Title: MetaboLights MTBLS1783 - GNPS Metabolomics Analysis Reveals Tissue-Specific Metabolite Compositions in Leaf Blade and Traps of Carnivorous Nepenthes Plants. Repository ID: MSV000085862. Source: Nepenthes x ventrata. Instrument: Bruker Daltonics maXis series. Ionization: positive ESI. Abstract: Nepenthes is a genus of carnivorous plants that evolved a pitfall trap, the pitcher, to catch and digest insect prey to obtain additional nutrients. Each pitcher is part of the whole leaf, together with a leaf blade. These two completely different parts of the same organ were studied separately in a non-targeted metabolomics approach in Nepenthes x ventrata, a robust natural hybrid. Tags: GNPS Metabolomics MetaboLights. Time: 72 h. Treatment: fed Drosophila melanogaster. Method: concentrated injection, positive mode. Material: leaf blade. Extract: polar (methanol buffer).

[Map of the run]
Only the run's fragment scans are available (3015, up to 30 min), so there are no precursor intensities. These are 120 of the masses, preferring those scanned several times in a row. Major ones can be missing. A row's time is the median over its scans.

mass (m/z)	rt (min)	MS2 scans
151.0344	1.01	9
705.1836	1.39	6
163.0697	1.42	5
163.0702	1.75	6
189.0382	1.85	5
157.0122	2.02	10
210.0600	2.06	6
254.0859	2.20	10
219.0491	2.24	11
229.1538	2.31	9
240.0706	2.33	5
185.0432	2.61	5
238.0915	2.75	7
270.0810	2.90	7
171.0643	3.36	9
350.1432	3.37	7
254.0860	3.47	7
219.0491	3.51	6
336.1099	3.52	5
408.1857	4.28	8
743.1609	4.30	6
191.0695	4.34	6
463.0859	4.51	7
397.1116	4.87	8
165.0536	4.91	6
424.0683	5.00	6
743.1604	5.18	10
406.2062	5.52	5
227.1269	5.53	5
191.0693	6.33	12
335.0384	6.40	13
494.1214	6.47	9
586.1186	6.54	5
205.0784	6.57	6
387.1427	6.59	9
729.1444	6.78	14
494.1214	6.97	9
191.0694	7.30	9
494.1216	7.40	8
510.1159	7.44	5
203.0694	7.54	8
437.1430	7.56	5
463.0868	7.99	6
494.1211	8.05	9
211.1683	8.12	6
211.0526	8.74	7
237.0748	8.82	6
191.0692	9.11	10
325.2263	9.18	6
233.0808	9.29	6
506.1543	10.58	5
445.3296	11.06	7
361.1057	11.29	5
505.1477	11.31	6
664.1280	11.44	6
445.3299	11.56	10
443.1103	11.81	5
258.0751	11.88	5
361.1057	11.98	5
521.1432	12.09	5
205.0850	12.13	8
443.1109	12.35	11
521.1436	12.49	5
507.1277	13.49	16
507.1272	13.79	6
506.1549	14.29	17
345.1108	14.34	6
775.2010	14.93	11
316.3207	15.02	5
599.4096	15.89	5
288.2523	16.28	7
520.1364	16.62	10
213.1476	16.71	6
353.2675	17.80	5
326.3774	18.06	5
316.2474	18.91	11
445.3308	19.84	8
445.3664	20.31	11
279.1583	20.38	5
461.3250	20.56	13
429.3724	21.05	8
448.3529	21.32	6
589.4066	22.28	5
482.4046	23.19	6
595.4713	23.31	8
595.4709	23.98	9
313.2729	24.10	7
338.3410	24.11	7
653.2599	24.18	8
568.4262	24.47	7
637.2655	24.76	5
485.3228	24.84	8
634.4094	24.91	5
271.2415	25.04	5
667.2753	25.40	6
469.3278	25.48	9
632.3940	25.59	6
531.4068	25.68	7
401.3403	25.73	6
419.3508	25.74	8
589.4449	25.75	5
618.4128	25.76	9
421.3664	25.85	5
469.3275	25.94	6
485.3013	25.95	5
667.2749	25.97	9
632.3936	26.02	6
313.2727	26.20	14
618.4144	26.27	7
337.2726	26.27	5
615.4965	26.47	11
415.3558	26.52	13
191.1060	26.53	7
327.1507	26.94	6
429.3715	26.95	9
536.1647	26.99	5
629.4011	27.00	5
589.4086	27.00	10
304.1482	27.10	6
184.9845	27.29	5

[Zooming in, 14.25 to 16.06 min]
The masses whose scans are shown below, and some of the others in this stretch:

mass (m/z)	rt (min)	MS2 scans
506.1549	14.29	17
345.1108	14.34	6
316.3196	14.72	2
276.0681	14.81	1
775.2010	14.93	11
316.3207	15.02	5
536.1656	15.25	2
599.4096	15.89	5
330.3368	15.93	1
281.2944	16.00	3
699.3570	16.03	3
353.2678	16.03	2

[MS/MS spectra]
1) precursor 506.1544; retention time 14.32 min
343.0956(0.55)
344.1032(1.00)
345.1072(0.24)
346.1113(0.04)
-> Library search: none. Formula candidates: C21H29N3NaO8S+, score 0.32. Neutral losses: C6H10O5 to 344.1032.

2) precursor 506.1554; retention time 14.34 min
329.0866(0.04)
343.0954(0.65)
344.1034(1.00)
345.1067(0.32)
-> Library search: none. Formula candidates: C21H29N3NaO8S+, score 0.29. Neutral losses: C6H10O5 to 344.1034.

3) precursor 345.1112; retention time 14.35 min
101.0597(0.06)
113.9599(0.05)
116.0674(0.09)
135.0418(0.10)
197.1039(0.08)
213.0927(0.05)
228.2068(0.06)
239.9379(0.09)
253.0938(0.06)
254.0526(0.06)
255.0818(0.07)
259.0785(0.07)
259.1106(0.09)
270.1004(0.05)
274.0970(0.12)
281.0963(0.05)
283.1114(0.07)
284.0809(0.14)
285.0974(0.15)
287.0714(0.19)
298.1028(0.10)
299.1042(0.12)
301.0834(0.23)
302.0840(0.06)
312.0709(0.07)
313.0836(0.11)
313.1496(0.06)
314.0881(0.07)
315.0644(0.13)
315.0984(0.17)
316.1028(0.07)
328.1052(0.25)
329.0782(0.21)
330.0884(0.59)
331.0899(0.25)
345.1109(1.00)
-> Composition C22H17O4+; not identified further. A better scan would help confirm this.

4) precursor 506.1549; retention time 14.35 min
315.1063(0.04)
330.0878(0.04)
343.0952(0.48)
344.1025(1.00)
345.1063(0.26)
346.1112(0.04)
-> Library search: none. Formula candidates: C21H29N3NaO8S+, score 0.34. Neutral losses: C6H10O5 to 344.1025.

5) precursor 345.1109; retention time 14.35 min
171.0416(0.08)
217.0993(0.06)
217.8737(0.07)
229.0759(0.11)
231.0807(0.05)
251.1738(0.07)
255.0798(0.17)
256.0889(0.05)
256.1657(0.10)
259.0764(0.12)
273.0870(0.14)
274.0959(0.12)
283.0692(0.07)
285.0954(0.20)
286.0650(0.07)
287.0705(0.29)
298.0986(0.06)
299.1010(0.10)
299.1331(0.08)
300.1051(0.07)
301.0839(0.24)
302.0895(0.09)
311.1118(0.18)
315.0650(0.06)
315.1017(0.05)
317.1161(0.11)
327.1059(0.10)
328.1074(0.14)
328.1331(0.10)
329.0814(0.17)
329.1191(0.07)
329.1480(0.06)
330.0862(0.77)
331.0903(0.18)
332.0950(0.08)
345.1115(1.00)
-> Likely formula C22H16O4 ([M+H]+, ion C22H17O4+).

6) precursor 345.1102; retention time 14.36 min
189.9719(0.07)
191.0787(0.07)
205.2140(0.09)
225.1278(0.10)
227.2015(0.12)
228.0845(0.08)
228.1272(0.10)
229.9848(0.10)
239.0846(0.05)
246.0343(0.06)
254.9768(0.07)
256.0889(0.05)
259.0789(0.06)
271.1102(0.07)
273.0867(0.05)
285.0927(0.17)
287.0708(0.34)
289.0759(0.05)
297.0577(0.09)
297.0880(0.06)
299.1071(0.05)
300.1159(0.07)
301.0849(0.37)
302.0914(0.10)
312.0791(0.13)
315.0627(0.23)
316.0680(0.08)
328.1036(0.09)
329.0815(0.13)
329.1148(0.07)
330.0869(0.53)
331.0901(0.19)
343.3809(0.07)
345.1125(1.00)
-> Composition C22H17O4+; not identified further. A better scan would help confirm this.

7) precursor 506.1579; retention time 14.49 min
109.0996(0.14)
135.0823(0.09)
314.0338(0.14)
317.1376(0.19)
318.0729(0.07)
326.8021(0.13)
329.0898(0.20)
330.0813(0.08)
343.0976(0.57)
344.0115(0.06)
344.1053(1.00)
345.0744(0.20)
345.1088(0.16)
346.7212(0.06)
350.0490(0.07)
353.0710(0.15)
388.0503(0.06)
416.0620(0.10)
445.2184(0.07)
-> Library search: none. Formula candidates: C23H28N3O8S+, score 0.12. Neutral losses: C6H10O5 to 344.1053.

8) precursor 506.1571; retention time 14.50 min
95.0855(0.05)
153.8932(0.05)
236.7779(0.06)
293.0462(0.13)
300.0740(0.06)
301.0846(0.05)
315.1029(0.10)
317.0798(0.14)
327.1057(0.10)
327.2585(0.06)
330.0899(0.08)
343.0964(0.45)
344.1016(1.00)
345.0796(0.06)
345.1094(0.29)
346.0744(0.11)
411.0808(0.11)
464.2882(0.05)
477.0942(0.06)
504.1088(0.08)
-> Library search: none. Formula candidates: C23H28N3O8S+, score 0.21.

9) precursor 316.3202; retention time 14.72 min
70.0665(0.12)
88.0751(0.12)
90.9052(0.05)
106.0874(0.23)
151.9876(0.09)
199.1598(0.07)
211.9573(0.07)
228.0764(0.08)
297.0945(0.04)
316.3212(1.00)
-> Ion formula probably C19H42NO2+.

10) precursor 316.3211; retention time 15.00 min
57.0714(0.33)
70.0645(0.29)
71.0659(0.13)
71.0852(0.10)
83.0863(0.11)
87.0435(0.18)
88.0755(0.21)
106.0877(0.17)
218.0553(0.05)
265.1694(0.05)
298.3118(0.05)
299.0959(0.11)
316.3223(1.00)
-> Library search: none. No formula scored well. Neutral losses: H2O to 298.3118. Low-mass fragments fit 88.0755 C4H10NO+, 87.0435 C4H7O2+, 71.0852 C5H11+, 70.0645 C4H8N+. Commonly read as 70.0645 (proline immonium), though other structures fit.

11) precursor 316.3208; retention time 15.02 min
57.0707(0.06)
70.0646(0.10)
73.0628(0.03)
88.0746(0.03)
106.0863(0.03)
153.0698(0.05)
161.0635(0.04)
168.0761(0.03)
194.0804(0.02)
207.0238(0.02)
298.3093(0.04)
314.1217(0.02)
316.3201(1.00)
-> Ion formula probably C19H42NO2+. Confidence 0.80.
Ranked candidates: 2-[2-hydroxyethyl(pentadecyl)amino]ethanol, CCCCCCCCCCCCCCCN(CCO)CCO as [M+H]+, p=0.30; FA 19:0, CCCCCCCCCCCCCCCCCCC(=O)O as [M+NH4]+, p=0.04; Methyl stearate, CCCCCCCCCCCCCCCCCC(=O)OC as [M+NH4]+, p=0.04; none of these, p=0.62
Peaks: 316.3201 = precursor; 298.3093 = C19H40NO+ loss of H2O; 106.0863 = C4H12NO2+; 88.0746 = C4H10NO+; 70.0646 = C4H8N+; 57.0707 = C4H9+

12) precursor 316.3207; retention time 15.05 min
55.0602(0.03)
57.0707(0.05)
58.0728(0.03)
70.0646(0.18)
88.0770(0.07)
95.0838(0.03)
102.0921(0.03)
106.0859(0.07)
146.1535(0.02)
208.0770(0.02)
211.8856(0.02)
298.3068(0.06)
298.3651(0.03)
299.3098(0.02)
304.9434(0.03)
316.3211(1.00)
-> Likely formula C19H41NO2 ([M+H]+, ion C19H42NO2+). Confidence 0.82.
Ranked candidates: 2-[2-hydroxyethyl(pentadecyl)amino]ethanol, CCCCCCCCCCCCCCCN(CCO)CCO as [M+H]+, p=0.46; FA 19:0, CCCCCCCCCCCCCCCCCCC(=O)O as [M+NH4]+, p=0.04; Methyl stearate, CCCCCCCCCCCCCCCCCC(=O)OC as [M+NH4]+, p=0.04; none of these, p=0.46
Peaks: 316.3211 = precursor; 146.1535 = C8H20NO+; 106.0859 = C4H12NO2+; 102.0921 = C5H12NO+; 70.0646 = C4H8N+; 57.0707 = C4H9+

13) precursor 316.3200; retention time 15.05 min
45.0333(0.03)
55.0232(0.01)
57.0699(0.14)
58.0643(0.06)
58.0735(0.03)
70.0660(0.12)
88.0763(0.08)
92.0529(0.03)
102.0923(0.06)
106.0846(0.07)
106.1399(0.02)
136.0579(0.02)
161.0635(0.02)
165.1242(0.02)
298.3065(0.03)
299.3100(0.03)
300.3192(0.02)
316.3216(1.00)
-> Likely formula C19H41NO2 ([M+H]+, ion C19H42NO2+).

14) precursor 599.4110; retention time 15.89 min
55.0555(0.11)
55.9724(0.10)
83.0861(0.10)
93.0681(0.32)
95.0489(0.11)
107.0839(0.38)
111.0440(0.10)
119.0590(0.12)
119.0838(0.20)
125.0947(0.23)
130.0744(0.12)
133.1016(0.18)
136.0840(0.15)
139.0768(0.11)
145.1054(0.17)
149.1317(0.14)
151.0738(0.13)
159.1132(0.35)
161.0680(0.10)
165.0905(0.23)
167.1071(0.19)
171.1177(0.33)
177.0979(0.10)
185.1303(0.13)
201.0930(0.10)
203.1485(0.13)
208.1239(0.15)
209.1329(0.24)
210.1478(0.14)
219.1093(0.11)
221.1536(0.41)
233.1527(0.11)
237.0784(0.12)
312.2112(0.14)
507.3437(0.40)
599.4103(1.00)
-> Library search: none. No formula scored well. Low-mass fragments fit 149.1317 C11H17+, 111.0440 C6H7O2+, 95.0489 C6H7O+.

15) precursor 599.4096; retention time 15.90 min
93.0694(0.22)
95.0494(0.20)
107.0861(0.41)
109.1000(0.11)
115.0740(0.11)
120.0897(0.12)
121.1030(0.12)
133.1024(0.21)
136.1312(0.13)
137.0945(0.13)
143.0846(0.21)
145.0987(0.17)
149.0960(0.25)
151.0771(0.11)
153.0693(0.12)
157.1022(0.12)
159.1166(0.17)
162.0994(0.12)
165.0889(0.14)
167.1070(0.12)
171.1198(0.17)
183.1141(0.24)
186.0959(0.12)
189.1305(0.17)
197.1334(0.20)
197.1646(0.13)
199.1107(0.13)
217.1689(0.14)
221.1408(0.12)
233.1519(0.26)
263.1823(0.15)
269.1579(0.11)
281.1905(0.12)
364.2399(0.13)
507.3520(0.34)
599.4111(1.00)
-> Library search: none. No formula scored well. Low-mass fragments fit 167.1070 C10H15O2+, 159.1166 C12H15+, 149.0960 C10H13O+, 143.0846 C11H11+, 95.0494 C6H7O+, 93.0694 C7H9+.

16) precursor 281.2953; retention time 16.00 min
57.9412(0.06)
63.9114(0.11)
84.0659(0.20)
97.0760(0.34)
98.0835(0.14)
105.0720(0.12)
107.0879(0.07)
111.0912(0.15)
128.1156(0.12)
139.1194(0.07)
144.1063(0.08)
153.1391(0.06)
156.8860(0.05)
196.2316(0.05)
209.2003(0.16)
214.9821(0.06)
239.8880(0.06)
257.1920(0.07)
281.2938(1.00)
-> Ion formula probably C18H37N2+. A better scan would help confirm this.

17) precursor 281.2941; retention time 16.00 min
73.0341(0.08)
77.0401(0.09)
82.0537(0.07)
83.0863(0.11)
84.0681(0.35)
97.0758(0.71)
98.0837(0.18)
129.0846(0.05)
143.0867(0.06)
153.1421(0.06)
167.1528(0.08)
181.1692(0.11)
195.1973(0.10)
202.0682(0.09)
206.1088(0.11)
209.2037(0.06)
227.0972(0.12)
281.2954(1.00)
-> Likely formula C18H36N2 ([M+H]+, ion C18H37N2+). A better scan would help confirm this. Confidence 0.92.
Ranked candidates for C18H36N2 [M+H]+: 2-pentadecyl-4,5-dihydro-1H-imidazole, CCCCCCCCCCCCCCCC1=NCCN1, p=0.43; none of these, p=0.57
Peaks: 281.2954 = precursor; 181.1692 = C11H21N2+; 97.0758 = C5H9N2+; 83.0863 = C6H11+

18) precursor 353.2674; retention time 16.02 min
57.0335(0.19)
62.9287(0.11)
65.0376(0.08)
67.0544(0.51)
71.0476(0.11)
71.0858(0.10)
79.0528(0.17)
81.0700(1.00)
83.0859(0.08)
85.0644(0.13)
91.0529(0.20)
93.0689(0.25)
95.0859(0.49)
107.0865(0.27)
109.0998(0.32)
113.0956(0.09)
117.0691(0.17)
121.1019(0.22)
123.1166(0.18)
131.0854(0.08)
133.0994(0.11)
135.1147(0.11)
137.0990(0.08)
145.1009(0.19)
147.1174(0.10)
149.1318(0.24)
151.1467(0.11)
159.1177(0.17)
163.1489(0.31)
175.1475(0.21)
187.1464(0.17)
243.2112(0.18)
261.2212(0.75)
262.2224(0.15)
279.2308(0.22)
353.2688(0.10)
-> Lipid MG 18:3 (C21H36O4, [M+H]+); chains and positions are not fixed. Confidence 0.91.
Peaks: 353.2688 = precursor; 279.2308 = C18H31O2+ loss of C3H6O2; 261.2212 = C18H29O+ loss of C3H8O3; 243.2112 = C18H27+; 175.1475 = C13H19+; 149.1318 = C11H17+; 147.1174 = C11H15+; 145.1009 = C11H13+; 131.0854 = C10H11+; 123.1166 = C9H15+; 121.1019 = C9H13+; 117.0691 = C9H9+; 113.0956 = C7H13O+; 95.0859 = C7H11+; 93.0689 = C7H9+; 85.0644 = C5H9O+; 83.0859 = C6H11+; 81.0700 = C6H9+; 71.0858 = C5H11+; 67.0544 = C5H7+; 65.0376 = C5H5+; 57.0335 = C3H5O+

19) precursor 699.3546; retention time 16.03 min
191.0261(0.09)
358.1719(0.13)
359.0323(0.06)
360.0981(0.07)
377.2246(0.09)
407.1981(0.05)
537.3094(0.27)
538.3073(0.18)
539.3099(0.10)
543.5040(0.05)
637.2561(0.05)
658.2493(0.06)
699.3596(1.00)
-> Ion formula probably C34H52N4NaO10+. Confidence 0.64.
Peaks: 699.3596 = precursor; 538.3073 = C25H45N3NaO8+; 407.1981 = C15H32N2NaO9+; 358.1719 = C17H25N3NaO4+; 191.0261 = C3H8N2NaO6+

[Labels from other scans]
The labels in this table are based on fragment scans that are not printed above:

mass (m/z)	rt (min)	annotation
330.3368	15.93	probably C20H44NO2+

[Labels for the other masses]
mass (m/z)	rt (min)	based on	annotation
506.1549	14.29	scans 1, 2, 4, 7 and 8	unassigned
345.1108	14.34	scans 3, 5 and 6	probably C22H16O4 [M+H]+
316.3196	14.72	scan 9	tentatively C19H42NO2+
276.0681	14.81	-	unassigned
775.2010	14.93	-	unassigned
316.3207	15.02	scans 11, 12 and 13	probably C19H41NO2 [M+H]+
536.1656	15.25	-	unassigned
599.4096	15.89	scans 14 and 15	unassigned
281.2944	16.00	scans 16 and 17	probably C18H36N2 [M+H]+
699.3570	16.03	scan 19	tentatively C34H52N4NaO10+
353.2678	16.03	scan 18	MG 18:3, C21H36O4 [M+H]+